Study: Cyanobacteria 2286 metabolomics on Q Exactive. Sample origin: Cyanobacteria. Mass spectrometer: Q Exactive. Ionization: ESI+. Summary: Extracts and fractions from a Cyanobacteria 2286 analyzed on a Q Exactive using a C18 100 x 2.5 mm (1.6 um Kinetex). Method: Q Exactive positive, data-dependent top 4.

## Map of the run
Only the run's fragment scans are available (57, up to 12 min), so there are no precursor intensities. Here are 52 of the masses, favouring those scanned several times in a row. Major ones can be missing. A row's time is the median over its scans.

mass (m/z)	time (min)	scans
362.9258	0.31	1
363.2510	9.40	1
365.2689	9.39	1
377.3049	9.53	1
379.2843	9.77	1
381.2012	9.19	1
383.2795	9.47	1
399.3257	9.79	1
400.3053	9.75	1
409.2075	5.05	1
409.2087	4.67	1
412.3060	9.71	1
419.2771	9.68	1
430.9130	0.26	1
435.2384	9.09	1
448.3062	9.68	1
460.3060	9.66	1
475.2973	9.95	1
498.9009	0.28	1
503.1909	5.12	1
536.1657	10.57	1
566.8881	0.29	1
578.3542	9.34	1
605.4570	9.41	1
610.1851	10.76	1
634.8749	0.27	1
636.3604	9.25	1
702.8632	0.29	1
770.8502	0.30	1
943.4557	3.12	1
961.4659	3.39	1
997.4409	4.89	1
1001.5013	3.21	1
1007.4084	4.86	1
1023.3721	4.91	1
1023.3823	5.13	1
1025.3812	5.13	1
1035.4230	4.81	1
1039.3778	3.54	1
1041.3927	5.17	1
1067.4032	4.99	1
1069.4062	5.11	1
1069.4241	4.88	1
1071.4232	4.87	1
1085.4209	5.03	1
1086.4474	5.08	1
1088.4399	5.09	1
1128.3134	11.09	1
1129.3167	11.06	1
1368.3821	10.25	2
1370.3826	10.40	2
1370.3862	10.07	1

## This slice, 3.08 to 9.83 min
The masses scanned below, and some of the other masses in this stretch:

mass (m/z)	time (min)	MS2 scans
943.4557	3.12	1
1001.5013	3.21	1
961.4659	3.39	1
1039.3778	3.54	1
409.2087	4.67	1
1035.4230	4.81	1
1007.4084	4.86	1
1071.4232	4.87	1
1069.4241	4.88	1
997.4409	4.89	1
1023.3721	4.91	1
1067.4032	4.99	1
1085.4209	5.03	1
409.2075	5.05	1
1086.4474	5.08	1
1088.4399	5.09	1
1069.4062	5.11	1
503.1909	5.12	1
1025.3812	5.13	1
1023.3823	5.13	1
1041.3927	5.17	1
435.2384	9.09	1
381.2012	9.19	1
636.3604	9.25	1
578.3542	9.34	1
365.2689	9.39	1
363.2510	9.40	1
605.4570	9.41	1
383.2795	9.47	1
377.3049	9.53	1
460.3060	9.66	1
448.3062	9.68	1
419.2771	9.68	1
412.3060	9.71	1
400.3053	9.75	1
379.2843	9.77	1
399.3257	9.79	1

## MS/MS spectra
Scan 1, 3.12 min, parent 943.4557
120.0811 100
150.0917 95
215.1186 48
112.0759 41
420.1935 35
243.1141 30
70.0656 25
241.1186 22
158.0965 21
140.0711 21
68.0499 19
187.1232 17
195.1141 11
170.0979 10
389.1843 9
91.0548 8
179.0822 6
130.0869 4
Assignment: Small ions: 170.0979 C12H12N+, 158.0965 C11H12N+, 120.0811 C8H10N+, 91.0548 C7H7+, 70.0656 C4H8N+, 68.0499 C4H6N+.

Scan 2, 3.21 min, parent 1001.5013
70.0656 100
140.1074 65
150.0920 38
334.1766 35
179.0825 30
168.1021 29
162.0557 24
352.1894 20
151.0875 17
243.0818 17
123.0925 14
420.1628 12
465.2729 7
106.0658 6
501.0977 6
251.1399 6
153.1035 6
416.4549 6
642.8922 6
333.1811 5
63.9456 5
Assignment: Small ions: 153.1035 C8H13N2O+, 150.0920 C9H12NO+, 123.0925 C7H11N2+, 106.0658 C7H8N+, 70.0656 C4H8N+.

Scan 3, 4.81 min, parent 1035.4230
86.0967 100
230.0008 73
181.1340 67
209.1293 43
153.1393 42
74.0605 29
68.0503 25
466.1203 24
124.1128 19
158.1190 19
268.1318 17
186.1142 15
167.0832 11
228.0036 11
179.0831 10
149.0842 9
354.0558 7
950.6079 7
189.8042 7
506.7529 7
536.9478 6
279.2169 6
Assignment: Small ions: 153.1393 C9H17N2+, 124.1128 C8H14N+, 86.0967 C5H12N+, 74.0605 C3H8NO+, 68.0503 C4H6N+.

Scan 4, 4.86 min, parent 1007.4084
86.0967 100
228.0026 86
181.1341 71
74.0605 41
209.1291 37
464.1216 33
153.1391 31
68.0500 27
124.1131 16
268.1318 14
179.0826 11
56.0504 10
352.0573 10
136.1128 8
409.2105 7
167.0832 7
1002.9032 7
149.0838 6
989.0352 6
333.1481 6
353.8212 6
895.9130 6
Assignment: Small ions: 153.1391 C9H17N2+, 136.1128 C9H14N+, 124.1131 C8H14N+, 86.0967 C5H12N+, 74.0605 C3H8NO+, 68.0500 C4H6N+, 56.0504 C3H6N+.

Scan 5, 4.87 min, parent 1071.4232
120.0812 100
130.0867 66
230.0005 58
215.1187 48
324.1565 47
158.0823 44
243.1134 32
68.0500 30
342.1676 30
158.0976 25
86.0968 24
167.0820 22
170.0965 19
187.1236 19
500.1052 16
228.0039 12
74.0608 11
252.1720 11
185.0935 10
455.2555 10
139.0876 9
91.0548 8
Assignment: Small ions: 170.0965 C12H12N+, 158.0976 C11H12N+, 158.0823 C7H12NO3+, 139.0876 C7H11N2O+, 120.0812 C8H10N+, 91.0548 C7H7+, 86.0968 C5H12N+, 74.0608 C3H8NO+, 68.0500 C4H6N+.

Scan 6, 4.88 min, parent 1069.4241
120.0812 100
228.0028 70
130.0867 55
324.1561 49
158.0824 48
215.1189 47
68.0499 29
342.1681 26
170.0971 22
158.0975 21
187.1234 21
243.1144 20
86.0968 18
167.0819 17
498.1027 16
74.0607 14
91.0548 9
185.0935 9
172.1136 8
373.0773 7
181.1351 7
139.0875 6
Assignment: Small ions: 170.0971 C12H12N+, 158.0975 C11H12N+, 158.0824 C7H12NO3+, 139.0875 C7H11N2O+, 120.0812 C8H10N+, 91.0548 C7H7+, 86.0968 C5H12N+, 74.0607 C3H8NO+, 68.0499 C4H6N+.

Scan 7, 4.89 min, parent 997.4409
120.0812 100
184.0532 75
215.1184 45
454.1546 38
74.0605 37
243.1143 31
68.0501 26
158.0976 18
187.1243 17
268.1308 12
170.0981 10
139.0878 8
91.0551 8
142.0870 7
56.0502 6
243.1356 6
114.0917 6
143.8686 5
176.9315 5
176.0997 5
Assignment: Small ions: 158.0976 C11H12N+, 142.0870 C7H12NO2+, 139.0878 C7H11N2O+, 120.0812 C8H10N+, 91.0551 C7H7+, 74.0605 C3H8NO+, 68.0501 C4H6N+, 56.0502 C3H6N+.

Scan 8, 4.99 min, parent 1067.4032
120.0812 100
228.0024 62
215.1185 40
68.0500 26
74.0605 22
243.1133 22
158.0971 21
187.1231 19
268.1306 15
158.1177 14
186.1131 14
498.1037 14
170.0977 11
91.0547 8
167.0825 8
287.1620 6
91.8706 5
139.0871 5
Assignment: Small ions: 170.0977 C12H12N+, 158.0971 C11H12N+, 139.0871 C7H11N2O+, 120.0812 C8H10N+, 91.0547 C7H7+, 74.0605 C3H8NO+, 68.0500 C4H6N+.

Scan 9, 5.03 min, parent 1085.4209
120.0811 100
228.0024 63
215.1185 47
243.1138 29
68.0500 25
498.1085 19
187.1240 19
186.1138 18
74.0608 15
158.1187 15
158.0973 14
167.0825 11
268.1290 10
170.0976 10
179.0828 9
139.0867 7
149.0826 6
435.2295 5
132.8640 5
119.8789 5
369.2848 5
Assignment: Small ions: 170.0976 C12H12N+, 158.1187 C8H16NO2+, 158.0973 C11H12N+, 120.0811 C8H10N+, 74.0608 C3H8NO+, 68.0500 C4H6N+.

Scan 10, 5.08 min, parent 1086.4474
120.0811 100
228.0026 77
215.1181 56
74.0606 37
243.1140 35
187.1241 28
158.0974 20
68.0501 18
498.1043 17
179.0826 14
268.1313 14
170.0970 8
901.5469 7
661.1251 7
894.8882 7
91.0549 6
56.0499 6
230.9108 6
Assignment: Small ions: 170.0970 C12H12N+, 158.0974 C11H12N+, 120.0811 C8H10N+, 91.0549 C7H7+, 74.0606 C3H8NO+, 68.0501 C4H6N+, 56.0499 C3H6N+.

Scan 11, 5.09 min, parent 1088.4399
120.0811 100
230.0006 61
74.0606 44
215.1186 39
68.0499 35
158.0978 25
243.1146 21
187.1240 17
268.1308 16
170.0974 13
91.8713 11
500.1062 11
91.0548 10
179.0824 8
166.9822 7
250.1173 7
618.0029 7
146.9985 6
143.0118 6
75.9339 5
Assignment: Small ions: 170.0974 C12H12N+, 120.0811 C8H10N+, 91.0548 C7H7+, 74.0606 C3H8NO+, 68.0499 C4H6N+.

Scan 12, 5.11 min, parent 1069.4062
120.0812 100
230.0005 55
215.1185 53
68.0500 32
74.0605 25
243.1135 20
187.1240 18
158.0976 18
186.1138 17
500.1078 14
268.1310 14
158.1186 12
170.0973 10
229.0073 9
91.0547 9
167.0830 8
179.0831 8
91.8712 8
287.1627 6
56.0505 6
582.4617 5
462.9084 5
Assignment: Small ions: 170.0973 C12H12N+, 158.1186 C8H16NO2+, 158.0976 C11H12N+, 120.0812 C8H10N+, 91.0547 C7H7+, 74.0605 C3H8NO+, 68.0500 C4H6N+, 56.0505 C3H6N+.

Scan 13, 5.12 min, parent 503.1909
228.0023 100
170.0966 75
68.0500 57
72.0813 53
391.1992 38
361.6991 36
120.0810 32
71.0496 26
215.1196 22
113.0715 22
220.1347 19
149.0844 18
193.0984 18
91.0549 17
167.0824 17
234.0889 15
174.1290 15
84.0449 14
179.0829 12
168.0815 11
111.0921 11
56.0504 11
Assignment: Small ions: 174.1290 C12H16N+, 170.0966 C12H12N+, 120.0810 C8H10N+, 113.0715 C5H9N2O+, 111.0921 C6H11N2+, 91.0549 C7H7+, 84.0449 C4H6NO+, 72.0813 C4H10N+, 71.0496 C4H7O+, 68.0500 C4H6N+, 56.0504 C3H6N+.

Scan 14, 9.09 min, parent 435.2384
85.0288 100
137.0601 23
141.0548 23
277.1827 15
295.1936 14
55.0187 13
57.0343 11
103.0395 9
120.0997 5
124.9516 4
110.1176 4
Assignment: Candidate ion formulas, none certain: C25H31N4O3+, score 0.09. Small ions: 103.0395 C4H7O3+, 85.0288 C4H5O2+, 57.0343 C3H5O+, 55.0187 C3H3O+.

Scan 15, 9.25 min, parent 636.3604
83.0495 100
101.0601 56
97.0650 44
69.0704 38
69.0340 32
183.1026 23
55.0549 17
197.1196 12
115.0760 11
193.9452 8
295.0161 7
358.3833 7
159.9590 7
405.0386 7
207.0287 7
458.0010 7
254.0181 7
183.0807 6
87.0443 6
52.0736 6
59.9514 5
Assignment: Candidate ion formulas, none certain: C30H54NO13+, score 0.43. Small ions: 115.0760 C6H11O2+, 87.0443 C4H7O2+, 69.0704 C5H9+, 69.0340 C4H5O+, 55.0549 C4H7+.

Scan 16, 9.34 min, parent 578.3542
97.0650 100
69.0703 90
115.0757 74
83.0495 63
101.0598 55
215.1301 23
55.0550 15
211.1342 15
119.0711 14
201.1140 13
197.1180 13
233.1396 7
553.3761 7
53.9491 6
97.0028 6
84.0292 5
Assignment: The ion is C28H52NO11+. Likely class: Carboxylic acids and derivatives.
Peak formulas, by exact mass:
55.0550: C4H7+
69.0703: C5H9+
83.0495: C5H7O+
97.0650: C6H9O+
101.0598: C5H9O2+
115.0757: C6H11O2+
119.0711: C5H11O3+
197.1180: C11H17O3+
211.1342: C12H19O3+
215.1301: C14H17NO+•
233.1396: C11H21O5+

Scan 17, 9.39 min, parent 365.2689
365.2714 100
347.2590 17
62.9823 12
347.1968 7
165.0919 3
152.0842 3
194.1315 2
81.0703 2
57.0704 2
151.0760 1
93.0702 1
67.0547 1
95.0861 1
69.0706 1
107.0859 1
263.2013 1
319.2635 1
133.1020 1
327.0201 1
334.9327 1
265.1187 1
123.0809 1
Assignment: The ion is C22H37O4+.
Peak formulas, by exact mass:
57.0704: C4H9+
67.0547: C5H7+
69.0706: C5H9+
81.0703: C6H9+
93.0702: C7H9+
95.0861: C7H11+
107.0859: C8H11+
123.0809: C8H11O+
133.1020: C10H13+
151.0760: C9H11O2+
152.0842: C9H12O2+•
165.0919: C10H13O2+
194.1315: C12H18O2+•
263.2013: C17H27O2+
319.2635: C21H35O2+
347.2590: C22H35O3+
365.2714: precursor
Chance of each structure for C22H36O4 [M+H]+:
2,4-dihydroxy-6-pentadecylbenzoic acid, CCCCCCCCCCCCCCCc1cc(O)cc(O)c1C(=O)O, p=0.06
6-dodecanoyl-2,2,4,4-tetramethylcyclohexane-1,3,5-trione, CCCCCCCCCCCC(=O)C1C(=O)C(C)(C)C(=O)C(C)(C)C1=O, p=0.06
other, p=0.88

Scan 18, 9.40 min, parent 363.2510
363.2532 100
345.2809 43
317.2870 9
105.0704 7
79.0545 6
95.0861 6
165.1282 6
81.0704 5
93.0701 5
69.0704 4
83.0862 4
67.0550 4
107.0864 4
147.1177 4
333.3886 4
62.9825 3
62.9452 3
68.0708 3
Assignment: Small ions: 165.1282 C11H17O+, 147.1177 C11H15+, 107.0864 C8H11+, 105.0704 C8H9+, 95.0861 C7H11+, 93.0701 C7H9+, 83.0862 C6H11+, 81.0704 C6H9+, 79.0545 C6H7+, 69.0704 C5H9+, 67.0550 C5H7+.

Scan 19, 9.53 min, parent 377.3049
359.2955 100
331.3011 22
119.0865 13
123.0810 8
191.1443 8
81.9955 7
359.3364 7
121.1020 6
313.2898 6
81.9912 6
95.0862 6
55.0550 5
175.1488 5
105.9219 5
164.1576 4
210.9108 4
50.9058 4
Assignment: The ion is C24H41O3+.
Peak formulas, by exact mass:
55.0550: C4H7+
95.0862: C7H11+
119.0865: C9H11+
121.1020: C9H13+
123.0810: C8H11O+
175.1488: C13H19+
191.1443: C13H19O+
313.2898: C23H37+
331.3011: C23H39O+
359.2955: C24H39O2+

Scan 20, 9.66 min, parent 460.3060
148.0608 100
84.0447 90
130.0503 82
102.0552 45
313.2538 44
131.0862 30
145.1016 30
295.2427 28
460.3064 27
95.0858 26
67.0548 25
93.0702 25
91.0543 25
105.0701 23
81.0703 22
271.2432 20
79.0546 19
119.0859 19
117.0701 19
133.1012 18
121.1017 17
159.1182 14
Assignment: Ion C27H42NO5+, likely [M+H]+ of C27H41NO5; structure open. Likely class: Carboxylic acids and derivatives.
Peak formulas, by exact mass:
67.0548: C5H7+
79.0546: C6H7+
81.0703: C6H9+
84.0447: C4H6NO+
91.0543: C7H7+
93.0702: C7H9+
95.0858: C7H11+
102.0552: C4H8NO2+
105.0701: C8H9+
117.0701: C9H9+
119.0859: C9H11+
121.1017: C9H13+
130.0503: C5H8NO3+
131.0862: C10H11+
133.1012: C10H13+
145.1016: C11H13+
148.0608: C5H10NO4+
271.2432: C20H31+
295.2427: C22H31+
313.2538: C22H33O+
460.3064: precursor

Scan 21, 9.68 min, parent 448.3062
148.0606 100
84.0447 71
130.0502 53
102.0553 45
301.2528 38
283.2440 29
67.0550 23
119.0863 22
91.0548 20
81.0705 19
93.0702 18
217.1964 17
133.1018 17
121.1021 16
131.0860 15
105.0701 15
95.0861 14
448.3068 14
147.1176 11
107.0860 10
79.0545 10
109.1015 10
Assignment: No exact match. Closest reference: FA 16:3 amide of glutamic acid ([M+H]+ 380.2431), shifted by +68.0626 (+C5H8). Ion C26H42NO5+, neutral C26H41NO5. Treat the relationship as a lead only.
Peak formulas, by exact mass:
67.0550: C5H7+
79.0545: C6H7+
81.0705: C6H9+
84.0447: C4H6NO+
91.0548: C7H7+
93.0702: C7H9+
95.0861: C7H11+
102.0553: C4H8NO2+
105.0701: C8H9+
107.0860: C8H11+
109.1015: C8H13+
119.0863: C9H11+
121.1021: C9H13+
130.0502: C5H8NO3+
131.0860: C10H11+
133.1018: C10H13+
147.1176: C11H15+
148.0606: C5H10NO4+
217.1964: C16H25+
283.2440: C21H31+
301.2528: C21H33O+
448.3068: precursor

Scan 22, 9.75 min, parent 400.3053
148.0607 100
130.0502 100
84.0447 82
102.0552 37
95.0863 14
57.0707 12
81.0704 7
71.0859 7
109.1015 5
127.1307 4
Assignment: Level 2: C22H41NO5 | [M+H]+ | C(C)CCCCCCCCCCCCCCC(=O)NC(CCC(=O)O)C(=O)O Branching and double-bond position are not determined by this spectrum.
Peak formulas, by exact mass:
81.0704: C6H9+
84.0447: C4H6NO+
95.0863: C7H11+
102.0552: C4H8NO2+
109.1015: C8H13+
130.0502: C5H8NO3+
148.0607: C5H10NO4+

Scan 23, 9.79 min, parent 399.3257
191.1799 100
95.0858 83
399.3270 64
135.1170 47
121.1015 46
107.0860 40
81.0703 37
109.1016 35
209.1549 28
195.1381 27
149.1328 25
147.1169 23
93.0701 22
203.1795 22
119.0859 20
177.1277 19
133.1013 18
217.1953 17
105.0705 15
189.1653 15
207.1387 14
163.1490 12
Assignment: Level 3: related to the [M+H-2H2O]+ ion of Obeticholic acid, CCC1C(O)C2C3CCC(C(C)CCC(=O)O)C3(C)CCC2C2(C)CCC(O)CC12, with +CH2 (+14.0157 Da). That gives C27H43O2+. Reads as one more CH2 (methylated form or homolog). The formula is firmer than the structure.
Peak formulas, by exact mass:
81.0703: C6H9+
93.0701: C7H9+
95.0858: C7H11+
105.0705: C8H9+
107.0860: C8H11+
109.1016: C8H13+
119.0859: C9H11+
121.1015: C9H13+
133.1013: C10H13+
135.1170: C10H15+
147.1169: C11H15+
149.1328: C11H17+
163.1490: C12H19+
177.1277: C12H17O+
189.1653: C14H21+
191.1799: C14H23+
195.1381: C12H19O2+
203.1795: C15H23+
207.1387: C13H19O2+
209.1549: C13H21O2+
217.1953: C16H25+
399.3270: precursor

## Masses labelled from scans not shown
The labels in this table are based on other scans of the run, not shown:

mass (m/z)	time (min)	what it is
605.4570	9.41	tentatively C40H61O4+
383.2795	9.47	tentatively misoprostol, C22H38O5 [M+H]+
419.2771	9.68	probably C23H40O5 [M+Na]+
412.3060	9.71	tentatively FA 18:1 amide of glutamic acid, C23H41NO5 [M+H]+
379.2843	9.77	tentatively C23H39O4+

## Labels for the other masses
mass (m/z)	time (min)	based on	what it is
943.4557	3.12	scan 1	unknown
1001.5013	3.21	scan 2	unknown
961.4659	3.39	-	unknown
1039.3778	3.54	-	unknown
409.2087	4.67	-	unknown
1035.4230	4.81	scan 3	unknown
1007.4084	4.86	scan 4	unknown
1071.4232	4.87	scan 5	unknown
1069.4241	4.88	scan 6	unknown
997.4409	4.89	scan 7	unknown
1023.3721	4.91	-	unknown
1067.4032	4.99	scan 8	unknown
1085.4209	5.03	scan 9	unknown
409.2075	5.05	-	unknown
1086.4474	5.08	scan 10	unknown
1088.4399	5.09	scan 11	unknown
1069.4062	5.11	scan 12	unknown
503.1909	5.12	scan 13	unknown
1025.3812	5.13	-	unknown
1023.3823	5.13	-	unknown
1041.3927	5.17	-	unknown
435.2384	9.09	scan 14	unknown
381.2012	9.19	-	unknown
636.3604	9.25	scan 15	unknown
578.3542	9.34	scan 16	C28H52NO11+
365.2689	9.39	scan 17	C22H37O4+
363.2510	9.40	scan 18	unknown
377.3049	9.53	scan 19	C24H41O3+
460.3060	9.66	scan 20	probably C27H41NO5 [M+H]+
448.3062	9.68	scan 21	probably C26H41NO5 [M+H]+
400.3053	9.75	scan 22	putatively CCCCCCCCCCCCCCCCC(=O)NC(CCC(=O)O)C(=O)O or an isomer, C22H41NO5 [M+H]+
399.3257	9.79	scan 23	C27H43O2+